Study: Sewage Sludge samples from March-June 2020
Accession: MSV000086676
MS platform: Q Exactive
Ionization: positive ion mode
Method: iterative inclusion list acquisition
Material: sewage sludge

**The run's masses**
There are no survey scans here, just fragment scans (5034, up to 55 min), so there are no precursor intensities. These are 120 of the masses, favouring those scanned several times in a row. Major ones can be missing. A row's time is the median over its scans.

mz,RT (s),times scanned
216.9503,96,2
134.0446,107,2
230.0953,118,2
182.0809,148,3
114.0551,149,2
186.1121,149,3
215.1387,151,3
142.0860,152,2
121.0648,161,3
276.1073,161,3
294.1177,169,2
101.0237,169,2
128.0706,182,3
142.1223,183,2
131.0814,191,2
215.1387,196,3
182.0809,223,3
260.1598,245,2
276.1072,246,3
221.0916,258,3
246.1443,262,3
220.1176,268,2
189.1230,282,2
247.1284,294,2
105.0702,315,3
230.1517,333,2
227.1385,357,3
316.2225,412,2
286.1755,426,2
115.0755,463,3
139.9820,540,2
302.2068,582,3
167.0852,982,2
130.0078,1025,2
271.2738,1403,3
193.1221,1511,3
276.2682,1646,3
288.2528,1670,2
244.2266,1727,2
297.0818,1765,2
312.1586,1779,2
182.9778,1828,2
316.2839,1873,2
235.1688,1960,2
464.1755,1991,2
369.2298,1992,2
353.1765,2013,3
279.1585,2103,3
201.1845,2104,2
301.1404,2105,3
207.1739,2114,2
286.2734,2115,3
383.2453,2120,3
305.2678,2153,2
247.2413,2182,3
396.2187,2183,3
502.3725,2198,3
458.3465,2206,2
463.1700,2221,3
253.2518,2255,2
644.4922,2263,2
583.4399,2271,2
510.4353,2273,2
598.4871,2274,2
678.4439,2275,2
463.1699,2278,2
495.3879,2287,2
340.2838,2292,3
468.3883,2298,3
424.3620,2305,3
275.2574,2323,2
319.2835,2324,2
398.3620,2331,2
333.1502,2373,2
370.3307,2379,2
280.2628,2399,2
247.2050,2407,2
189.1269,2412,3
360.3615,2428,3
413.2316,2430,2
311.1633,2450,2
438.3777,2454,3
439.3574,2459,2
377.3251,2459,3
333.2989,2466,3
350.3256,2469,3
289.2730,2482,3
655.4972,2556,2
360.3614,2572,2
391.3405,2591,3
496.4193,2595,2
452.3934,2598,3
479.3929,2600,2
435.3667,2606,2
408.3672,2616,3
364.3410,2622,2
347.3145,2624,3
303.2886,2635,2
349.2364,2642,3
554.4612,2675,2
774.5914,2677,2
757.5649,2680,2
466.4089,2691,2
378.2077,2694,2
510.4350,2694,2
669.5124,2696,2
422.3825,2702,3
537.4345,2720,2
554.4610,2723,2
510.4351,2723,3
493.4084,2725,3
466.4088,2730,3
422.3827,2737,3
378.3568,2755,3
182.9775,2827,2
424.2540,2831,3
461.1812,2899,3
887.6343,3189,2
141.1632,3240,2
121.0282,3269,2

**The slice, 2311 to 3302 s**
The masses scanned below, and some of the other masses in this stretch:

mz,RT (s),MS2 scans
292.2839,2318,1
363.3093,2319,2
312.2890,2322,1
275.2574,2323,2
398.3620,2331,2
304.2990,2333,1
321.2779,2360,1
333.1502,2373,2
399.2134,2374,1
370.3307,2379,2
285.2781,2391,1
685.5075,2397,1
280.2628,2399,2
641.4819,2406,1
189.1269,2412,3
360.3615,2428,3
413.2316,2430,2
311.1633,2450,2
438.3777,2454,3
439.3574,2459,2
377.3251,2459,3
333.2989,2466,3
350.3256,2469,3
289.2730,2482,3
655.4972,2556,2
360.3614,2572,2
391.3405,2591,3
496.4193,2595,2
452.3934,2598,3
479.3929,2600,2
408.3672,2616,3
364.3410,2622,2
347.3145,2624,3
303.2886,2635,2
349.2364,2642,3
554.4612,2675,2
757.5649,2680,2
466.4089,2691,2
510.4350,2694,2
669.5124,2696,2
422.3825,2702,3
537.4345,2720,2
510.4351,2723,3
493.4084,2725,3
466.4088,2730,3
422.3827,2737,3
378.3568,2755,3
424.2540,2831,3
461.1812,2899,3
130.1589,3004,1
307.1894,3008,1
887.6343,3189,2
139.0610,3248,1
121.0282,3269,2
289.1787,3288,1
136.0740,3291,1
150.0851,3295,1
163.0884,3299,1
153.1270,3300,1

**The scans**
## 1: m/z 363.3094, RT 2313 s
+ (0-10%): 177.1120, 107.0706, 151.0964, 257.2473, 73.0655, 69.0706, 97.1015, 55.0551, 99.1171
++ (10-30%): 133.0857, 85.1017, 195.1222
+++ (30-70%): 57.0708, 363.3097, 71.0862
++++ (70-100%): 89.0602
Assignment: Neutral formula C20H42O5 ([M+H]+); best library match 3,6,9,12-Tetraoxatetracosan-1-ol, SMILES C(COCCO)OCCOCCOCCCCCCCCCCCC. Chain isomers are possible.
Fragment ions: m/z 363.3097 C20H43O5+ precursor | m/z 257.2473 C16H33O2+ (loss of C4H10O3) | m/z 195.1222 C8H19O5+ (loss of C12H24) | m/z 151.0964 C6H15O4+ | m/z 107.0706 C4H11O3+ | m/z 99.1171 C7H15+ | m/z 97.1015 C7H13+ | m/z 85.1017 C6H13+ | m/z 73.0655 C4H9O+ | m/z 71.0862 C5H11+ | m/z 69.0706 C5H9+ | m/z 57.0708 C4H9+ | m/z 55.0551 C4H7+

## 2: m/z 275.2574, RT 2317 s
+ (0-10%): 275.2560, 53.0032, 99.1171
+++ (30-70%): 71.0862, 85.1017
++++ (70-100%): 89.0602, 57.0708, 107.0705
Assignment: Likely 2-(2-dodecoxyethoxy)ethanol, CCCCCCCCCCCCOCCOCCO or a close isomer (C16H34O3, [M+H]+). Class: Organooxygen compounds.
Fragment ions: m/z 275.2560 C16H35O3+ precursor | m/z 107.0705 C4H11O3+ (loss of C12H24) | m/z 85.1017 C6H13+ (loss of C10H22O3) | m/z 71.0862 C5H11+ | m/z 57.0708 C4H9+

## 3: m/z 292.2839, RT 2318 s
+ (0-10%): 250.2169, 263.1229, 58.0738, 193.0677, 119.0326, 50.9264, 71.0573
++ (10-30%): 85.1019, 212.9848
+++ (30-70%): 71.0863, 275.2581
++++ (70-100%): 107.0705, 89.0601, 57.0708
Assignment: Comes out with scan 2, and together they fit one molecule, C16H34O3, as [M+H]+ there and [M+NH4]+ here. That would make the ion C16H38NO3+.
Possible structures for C16H34O3 [M+NH4]+ (probability): 2-(2-dodecoxyethoxy)ethanol, CCCCCCCCCCCCOCCOCCO (0.58) | not listed (0.42)
Fragment ions: m/z 275.2581 C16H35O3+ (loss of NH3) | m/z 107.0705 C4H11O3+ (loss of C12H27N) | m/z 85.1019 C6H13+ | m/z 71.0863 C5H11+ | m/z 57.0708 C4H9+

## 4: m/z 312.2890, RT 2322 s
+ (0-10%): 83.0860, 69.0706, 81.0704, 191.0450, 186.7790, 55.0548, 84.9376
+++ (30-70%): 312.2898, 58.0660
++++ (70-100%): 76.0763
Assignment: Ion C19H38NO2+, likely [M+H]+ of C19H37NO2; structure open. Class: Fatty Acyls.
Fragment ions: m/z 312.2898 C19H38NO2+ precursor | m/z 83.0860 C6H11+ | m/z 81.0704 C6H9+ | m/z 76.0763 C3H10NO+ | m/z 69.0706 C5H9+ | m/z 58.0660 C3H8N+

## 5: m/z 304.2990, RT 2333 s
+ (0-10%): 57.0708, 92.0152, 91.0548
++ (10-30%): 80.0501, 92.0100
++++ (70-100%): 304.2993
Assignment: The ion is C21H38N+. Class: Pyridines and derivatives.
Fragment ions: m/z 304.2993 C21H38N+ precursor | m/z 91.0548 C7H7+ | m/z 80.0501 C5H6N+ | m/z 57.0708 C4H9+

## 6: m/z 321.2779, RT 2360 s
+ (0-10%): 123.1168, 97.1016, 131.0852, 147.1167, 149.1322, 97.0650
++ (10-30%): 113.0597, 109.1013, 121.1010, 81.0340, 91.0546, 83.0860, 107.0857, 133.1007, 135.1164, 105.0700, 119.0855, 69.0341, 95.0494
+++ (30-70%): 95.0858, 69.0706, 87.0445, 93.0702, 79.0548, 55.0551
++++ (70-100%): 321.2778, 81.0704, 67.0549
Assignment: The ion is C21H37O2+.
Fragment ions: m/z 321.2778 C21H37O2+ precursor | m/z 149.1322 C11H17+ (loss of C10H20O2) | m/z 147.1167 C11H15+ (loss of C10H22O2) | m/z 135.1164 C10H15+ (loss of C11H22O2) | m/z 133.1007 C10H13+ (loss of C11H24O2) | m/z 131.0852 C10H11+ | m/z 123.1168 C9H15+ (loss of C12H22O2) | m/z 121.1010 C9H13+ | m/z 119.0855 C9H11+ | m/z 113.0597 C6H9O2+ | m/z 109.1013 C8H13+ | m/z 107.0857 C8H11+ | m/z 105.0700 C8H9+ | m/z 97.1016 C7H13+ | m/z 97.0650 C6H9O+ | m/z 95.0858 C7H11+ | m/z 95.0494 C6H7O+ | m/z 93.0702 C7H9+ | m/z 91.0546 C7H7+ | m/z 87.0445 C4H7O2+ | m/z 83.0860 C6H11+ | m/z 81.0704 C6H9+ | m/z 81.0340 C5H5O+ | m/z 79.0548 C6H7+ | m/z 69.0706 C5H9+ | m/z 69.0341 C4H5O+ | m/z 67.0549 C5H7+ | m/z 55.0551 C4H7+

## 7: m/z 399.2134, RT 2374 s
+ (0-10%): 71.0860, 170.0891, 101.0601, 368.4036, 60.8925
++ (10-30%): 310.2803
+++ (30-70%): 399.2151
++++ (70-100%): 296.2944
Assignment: Low-mass fragments fit 101.0601 C5H9O2+, 71.0860 C5H11+.

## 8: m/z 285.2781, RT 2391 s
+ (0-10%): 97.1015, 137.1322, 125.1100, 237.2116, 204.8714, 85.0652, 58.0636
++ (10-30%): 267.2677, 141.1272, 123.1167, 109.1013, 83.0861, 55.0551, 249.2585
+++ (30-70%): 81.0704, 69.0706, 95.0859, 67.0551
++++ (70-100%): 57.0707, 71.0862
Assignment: Ion C18H37O2+, likely [M+H]+ of C18H36O2; structure open.
Fragment ions: m/z 249.2585 C18H33+ (loss of 2 H2O) | m/z 141.1272 C9H17O+ (loss of C9H20O) | m/z 137.1322 C10H17+ | m/z 123.1167 C9H15+ | m/z 109.1013 C8H13+ | m/z 97.1015 C7H13+ (loss of C11H24O2) | m/z 95.0859 C7H11+ | m/z 85.0652 C5H9O+ | m/z 83.0861 C6H11+ | m/z 81.0704 C6H9+ | m/z 71.0862 C5H11+ | m/z 69.0706 C5H9+ | m/z 67.0551 C5H7+ | m/z 57.0707 C4H9+ | m/z 55.0551 C4H7+

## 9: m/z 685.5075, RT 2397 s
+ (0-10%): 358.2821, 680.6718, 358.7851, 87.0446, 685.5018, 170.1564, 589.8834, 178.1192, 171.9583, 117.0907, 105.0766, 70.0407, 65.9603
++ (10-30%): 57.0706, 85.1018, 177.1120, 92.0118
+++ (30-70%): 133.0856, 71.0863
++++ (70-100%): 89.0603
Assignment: Ion C35H73O12+, likely [M+H]+ of C35H72O12; structure open. Class: Organooxygen compounds.
Fragment ions: m/z 177.1120 C8H17O4+ | m/z 133.0856 C6H13O3+ | m/z 117.0907 C6H13O2+ | m/z 89.0603 C4H9O2+ | m/z 87.0446 C4H7O2+ | m/z 85.1018 C6H13+ | m/z 71.0863 C5H11+ | m/z 57.0706 C4H9+

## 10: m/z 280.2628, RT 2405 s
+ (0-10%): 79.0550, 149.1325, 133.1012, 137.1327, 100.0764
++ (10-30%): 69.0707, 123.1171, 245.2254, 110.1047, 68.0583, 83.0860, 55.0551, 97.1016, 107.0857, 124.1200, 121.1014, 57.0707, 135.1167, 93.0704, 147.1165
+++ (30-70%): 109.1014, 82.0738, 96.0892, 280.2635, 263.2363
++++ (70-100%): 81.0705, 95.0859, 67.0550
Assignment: The ion is C18H34NO+.
Fragment ions: m/z 280.2635 C18H34NO+ precursor | m/z 149.1325 C11H17+ (loss of C7H17NO) | m/z 147.1165 C11H15+ | m/z 137.1327 C10H17+ (loss of C8H17NO) | m/z 135.1167 C10H15+ (loss of C8H19NO) | m/z 133.1012 C10H13+ | m/z 123.1171 C9H15+ (loss of C9H19NO) | m/z 121.1014 C9H13+ (loss of C9H21NO) | m/z 109.1014 C8H13+ (loss of C10H21NO) | m/z 107.0857 C8H11+ (loss of C10H23NO) | m/z 100.0764 C5H10NO+ (loss of C13H24) | m/z 97.1016 C7H13+ (loss of C11H21NO) | m/z 95.0859 C7H11+ (loss of C11H23NO) | m/z 93.0704 C7H9+ (loss of C11H25NO) | m/z 83.0860 C6H11+ (loss of C12H23NO) | m/z 81.0705 C6H9+ (loss of C12H25NO) | m/z 79.0550 C6H7+ | m/z 69.0707 C5H9+ | m/z 67.0550 C5H7+ | m/z 57.0707 C4H9+ | m/z 55.0551 C4H7+

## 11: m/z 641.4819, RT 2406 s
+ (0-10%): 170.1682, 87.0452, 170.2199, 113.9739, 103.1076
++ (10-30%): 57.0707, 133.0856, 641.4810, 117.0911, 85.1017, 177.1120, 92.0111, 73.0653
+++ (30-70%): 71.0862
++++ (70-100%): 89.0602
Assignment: The ion is C33H69O11+.
Fragment ions: m/z 641.4810 C33H69O11+ precursor | m/z 177.1120 C8H17O4+ | m/z 133.0856 C6H13O3+ | m/z 117.0911 C6H13O2+ | m/z 89.0602 C4H9O2+ | m/z 87.0452 C4H7O2+ | m/z 85.1017 C6H13+ | m/z 73.0653 C4H9O+ | m/z 71.0862 C5H11+ | m/z 57.0707 C4H9+

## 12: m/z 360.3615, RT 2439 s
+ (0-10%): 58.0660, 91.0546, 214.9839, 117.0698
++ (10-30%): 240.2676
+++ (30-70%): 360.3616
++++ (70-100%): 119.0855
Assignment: Tentatively (4-ethylphenyl)methyl-dimethyl-tetradecylazanium, CCCCCCCCCCCCCC[N+](C)(C)Cc1ccc(CC)cc1 or a related isomer (C25H46N, [M]+). Class: Benzene and substituted derivatives.
Fragment ions: m/z 360.3616 C25H46N+ precursor | m/z 119.0855 C9H11+ | m/z 91.0546 C7H7+ | m/z 58.0660 C3H8N+

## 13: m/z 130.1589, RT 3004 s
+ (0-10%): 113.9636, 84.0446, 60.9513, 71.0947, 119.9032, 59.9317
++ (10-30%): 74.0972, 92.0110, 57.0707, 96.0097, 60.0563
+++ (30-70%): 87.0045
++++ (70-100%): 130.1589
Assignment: Tentative composition C8H20N+.

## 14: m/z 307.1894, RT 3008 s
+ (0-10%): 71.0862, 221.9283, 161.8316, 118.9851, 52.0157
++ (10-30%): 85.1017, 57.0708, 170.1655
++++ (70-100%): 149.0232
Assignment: Ranked ion formulas (unconfirmed): C18H27O4+ 0.42. Low-mass fragments fit 170.1655 C9H20N3+, 149.0232 C8H5O3+, 85.1017 C6H13+. Possible markers: 149.0232 (phthalate).

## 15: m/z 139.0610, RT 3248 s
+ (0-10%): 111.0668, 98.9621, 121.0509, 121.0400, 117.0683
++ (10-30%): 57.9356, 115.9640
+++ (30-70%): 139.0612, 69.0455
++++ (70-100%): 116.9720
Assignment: Low-mass fragments fit 121.0509 C5H5N4+, 111.0668 C4H7N4+.

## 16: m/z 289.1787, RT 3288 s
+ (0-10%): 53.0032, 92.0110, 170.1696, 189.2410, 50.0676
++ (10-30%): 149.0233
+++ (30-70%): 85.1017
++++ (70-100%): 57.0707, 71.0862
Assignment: Tentative composition C18H25O3+. Another ion of the same compound would help confirm this.
Fragment ions: m/z 149.0233 C8H5O3+ (loss of C10H20) | m/z 85.1017 C6H13+ | m/z 71.0862 C5H11+ | m/z 57.0707 C4H9+ | m/z 53.0032 C3HO+

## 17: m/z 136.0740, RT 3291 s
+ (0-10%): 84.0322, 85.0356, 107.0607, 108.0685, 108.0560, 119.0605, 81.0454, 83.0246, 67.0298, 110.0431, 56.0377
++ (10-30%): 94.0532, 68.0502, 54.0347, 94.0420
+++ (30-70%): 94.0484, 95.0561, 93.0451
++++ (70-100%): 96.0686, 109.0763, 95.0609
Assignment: Low-mass fragments fit 95.0609 C5H7N2+, 93.0451 C5H5N2+.

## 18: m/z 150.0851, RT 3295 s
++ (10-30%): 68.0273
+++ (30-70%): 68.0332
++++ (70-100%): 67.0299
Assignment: Tentative composition C7H9N4+. What was isolated is the M+1 isotope of that ion.

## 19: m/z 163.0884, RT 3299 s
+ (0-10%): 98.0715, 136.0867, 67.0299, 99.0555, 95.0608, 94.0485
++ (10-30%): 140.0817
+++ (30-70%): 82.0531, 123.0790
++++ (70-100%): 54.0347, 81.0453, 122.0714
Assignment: Low-mass fragments fit 81.0453 C4H5N2+.

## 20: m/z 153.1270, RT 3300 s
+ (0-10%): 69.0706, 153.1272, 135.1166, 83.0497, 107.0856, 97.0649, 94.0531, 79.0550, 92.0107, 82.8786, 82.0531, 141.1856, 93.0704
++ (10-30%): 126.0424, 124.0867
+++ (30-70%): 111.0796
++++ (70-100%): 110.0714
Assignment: The ion is C10H17O+.

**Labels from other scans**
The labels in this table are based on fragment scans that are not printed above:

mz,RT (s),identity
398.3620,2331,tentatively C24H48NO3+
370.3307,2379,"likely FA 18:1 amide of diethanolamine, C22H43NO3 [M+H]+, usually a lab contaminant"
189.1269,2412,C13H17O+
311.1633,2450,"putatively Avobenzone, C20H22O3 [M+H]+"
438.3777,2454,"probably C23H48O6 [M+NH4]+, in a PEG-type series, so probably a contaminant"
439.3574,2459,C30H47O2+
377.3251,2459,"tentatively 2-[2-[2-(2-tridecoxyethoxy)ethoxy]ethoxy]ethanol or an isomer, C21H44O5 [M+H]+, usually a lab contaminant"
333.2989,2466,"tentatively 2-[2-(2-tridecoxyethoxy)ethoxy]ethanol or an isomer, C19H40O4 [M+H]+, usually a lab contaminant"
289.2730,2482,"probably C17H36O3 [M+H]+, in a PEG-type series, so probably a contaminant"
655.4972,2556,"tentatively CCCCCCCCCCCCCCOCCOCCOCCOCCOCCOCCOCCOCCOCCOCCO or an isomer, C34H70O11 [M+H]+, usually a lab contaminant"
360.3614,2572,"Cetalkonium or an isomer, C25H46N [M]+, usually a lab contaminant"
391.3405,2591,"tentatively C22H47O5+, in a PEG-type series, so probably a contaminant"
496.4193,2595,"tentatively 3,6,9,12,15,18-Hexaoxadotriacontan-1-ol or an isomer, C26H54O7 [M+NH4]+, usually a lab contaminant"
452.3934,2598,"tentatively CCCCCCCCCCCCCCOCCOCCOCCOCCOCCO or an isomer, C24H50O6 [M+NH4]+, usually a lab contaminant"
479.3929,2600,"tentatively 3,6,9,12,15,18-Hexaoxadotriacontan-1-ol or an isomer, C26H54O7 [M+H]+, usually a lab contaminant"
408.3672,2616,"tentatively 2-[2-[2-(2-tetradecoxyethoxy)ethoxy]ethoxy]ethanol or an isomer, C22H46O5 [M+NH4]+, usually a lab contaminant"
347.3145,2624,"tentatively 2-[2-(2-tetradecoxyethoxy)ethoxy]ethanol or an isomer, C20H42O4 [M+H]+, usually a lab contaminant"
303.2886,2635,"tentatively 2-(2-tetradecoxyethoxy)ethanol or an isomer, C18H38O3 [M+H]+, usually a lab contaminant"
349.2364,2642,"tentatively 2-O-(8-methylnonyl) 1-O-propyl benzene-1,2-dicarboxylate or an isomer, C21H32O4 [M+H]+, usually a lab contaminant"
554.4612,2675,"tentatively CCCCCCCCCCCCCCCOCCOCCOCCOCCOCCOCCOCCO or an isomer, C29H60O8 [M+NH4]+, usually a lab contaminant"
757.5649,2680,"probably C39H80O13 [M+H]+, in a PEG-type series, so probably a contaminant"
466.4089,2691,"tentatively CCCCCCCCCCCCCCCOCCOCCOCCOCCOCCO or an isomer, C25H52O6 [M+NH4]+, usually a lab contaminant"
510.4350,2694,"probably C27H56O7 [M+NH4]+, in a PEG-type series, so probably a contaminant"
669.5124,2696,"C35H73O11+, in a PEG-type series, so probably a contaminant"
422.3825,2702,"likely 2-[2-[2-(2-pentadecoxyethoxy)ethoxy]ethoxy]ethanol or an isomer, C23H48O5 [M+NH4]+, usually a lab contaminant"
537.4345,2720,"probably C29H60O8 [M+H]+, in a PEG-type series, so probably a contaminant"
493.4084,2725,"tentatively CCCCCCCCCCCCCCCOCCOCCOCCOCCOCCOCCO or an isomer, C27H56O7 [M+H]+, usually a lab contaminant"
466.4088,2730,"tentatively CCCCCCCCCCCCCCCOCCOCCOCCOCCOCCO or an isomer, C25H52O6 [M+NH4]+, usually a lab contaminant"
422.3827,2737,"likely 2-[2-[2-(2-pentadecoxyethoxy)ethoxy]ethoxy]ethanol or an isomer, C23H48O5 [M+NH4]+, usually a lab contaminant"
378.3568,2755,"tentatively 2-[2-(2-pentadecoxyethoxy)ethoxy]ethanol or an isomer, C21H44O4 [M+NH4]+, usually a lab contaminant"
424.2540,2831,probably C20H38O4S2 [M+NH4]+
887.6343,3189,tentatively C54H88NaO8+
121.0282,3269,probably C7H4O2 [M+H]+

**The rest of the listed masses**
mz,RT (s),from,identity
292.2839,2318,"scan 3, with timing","probably [M+NH4]+ of the molecule that gives 275.2574 (likely 2-(2-dodecoxyethoxy)ethanol or an isomer), usually a lab contaminant"
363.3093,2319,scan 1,"putatively 3,6,9,12-Tetraoxatetracosan-1-ol or an isomer, C20H42O5 [M+H]+, usually a lab contaminant"
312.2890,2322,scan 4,probably C19H37NO2 [M+H]+
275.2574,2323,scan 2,"likely 2-(2-dodecoxyethoxy)ethanol or an isomer, C16H34O3 [M+H]+, usually a lab contaminant"
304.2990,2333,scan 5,C21H38N+
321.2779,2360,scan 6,C21H37O2+
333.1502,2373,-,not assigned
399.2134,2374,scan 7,not assigned
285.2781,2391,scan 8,probably C18H36O2 [M+H]+
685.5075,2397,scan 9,"probably C35H72O12 [M+H]+, in a PEG-type series, so probably a contaminant"
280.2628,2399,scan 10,C18H34NO+
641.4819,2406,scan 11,"C33H69O11+, in a PEG-type series, so probably a contaminant"
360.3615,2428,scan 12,"tentatively (4-ethylphenyl)methyl-dimethyl-tetradecylazanium or an isomer, C25H46N [M]+, usually a lab contaminant"
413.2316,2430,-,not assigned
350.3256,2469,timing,"probably [M+NH4]+ of the molecule that gives 333.2989 (tentatively 2-[2-(2-tridecoxyethoxy)ethoxy]ethanol or an isomer), usually a lab contaminant"
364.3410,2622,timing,"probably [M+NH4]+ of the molecule that gives 347.3145 (tentatively 2-[2-(2-tetradecoxyethoxy)ethoxy]ethanol or an isomer), usually a lab contaminant"
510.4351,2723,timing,"probably [M+NH4]+ of the molecule that gives 493.4084 (tentatively CCCCCCCCCCCCCCCOCCOCCOCCOCCOCCOCCO or an isomer), usually a lab contaminant"
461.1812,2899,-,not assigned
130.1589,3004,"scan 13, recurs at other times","tentatively C8H20N+ (perhaps background, or a peak's tail)"
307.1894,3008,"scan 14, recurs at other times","not assigned (perhaps background, or a peak's tail)"
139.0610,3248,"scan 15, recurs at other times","not assigned (perhaps background, or a peak's tail)"
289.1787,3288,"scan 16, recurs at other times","tentatively C18H25O3+ (perhaps background, or a peak's tail)"
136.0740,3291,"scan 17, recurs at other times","not assigned (perhaps background, or a peak's tail)"
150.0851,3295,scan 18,perhaps an isotope peak of C7H9N4+
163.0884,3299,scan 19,not assigned
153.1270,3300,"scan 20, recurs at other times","probably C10H17O+ (perhaps background, or a peak's tail)"

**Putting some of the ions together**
- At 2323 s, 2 masses probably come from one molecule, likely 2-(2-dodecoxyethoxy)ethanol or an isomer (C16H34O3), usually a lab contaminant: 275.2574 [M+H]+ and 292.2839 [M+NH4]+.
- At 2466 s, 2 masses probably come from one molecule, tentatively 2-[2-(2-tridecoxyethoxy)ethoxy]ethanol or an isomer (C19H40O4), usually a lab contaminant: 333.2989 [M+H]+ and 350.3256 [M+NH4]+.
- At 2624 s, 2 masses probably come from one molecule, tentatively 2-[2-(2-tetradecoxyethoxy)ethoxy]ethanol or an isomer (C20H42O4), usually a lab contaminant: 347.3145 [M+H]+ and 364.3410 [M+NH4]+.
- At 2725 s, 2 masses probably come from one molecule, tentatively CCCCCCCCCCCCCCCOCCOCCOCCOCCOCCOCCO or an isomer (C27H56O7), usually a lab contaminant: 493.4084 [M+H]+ and 510.4351 [M+NH4]+.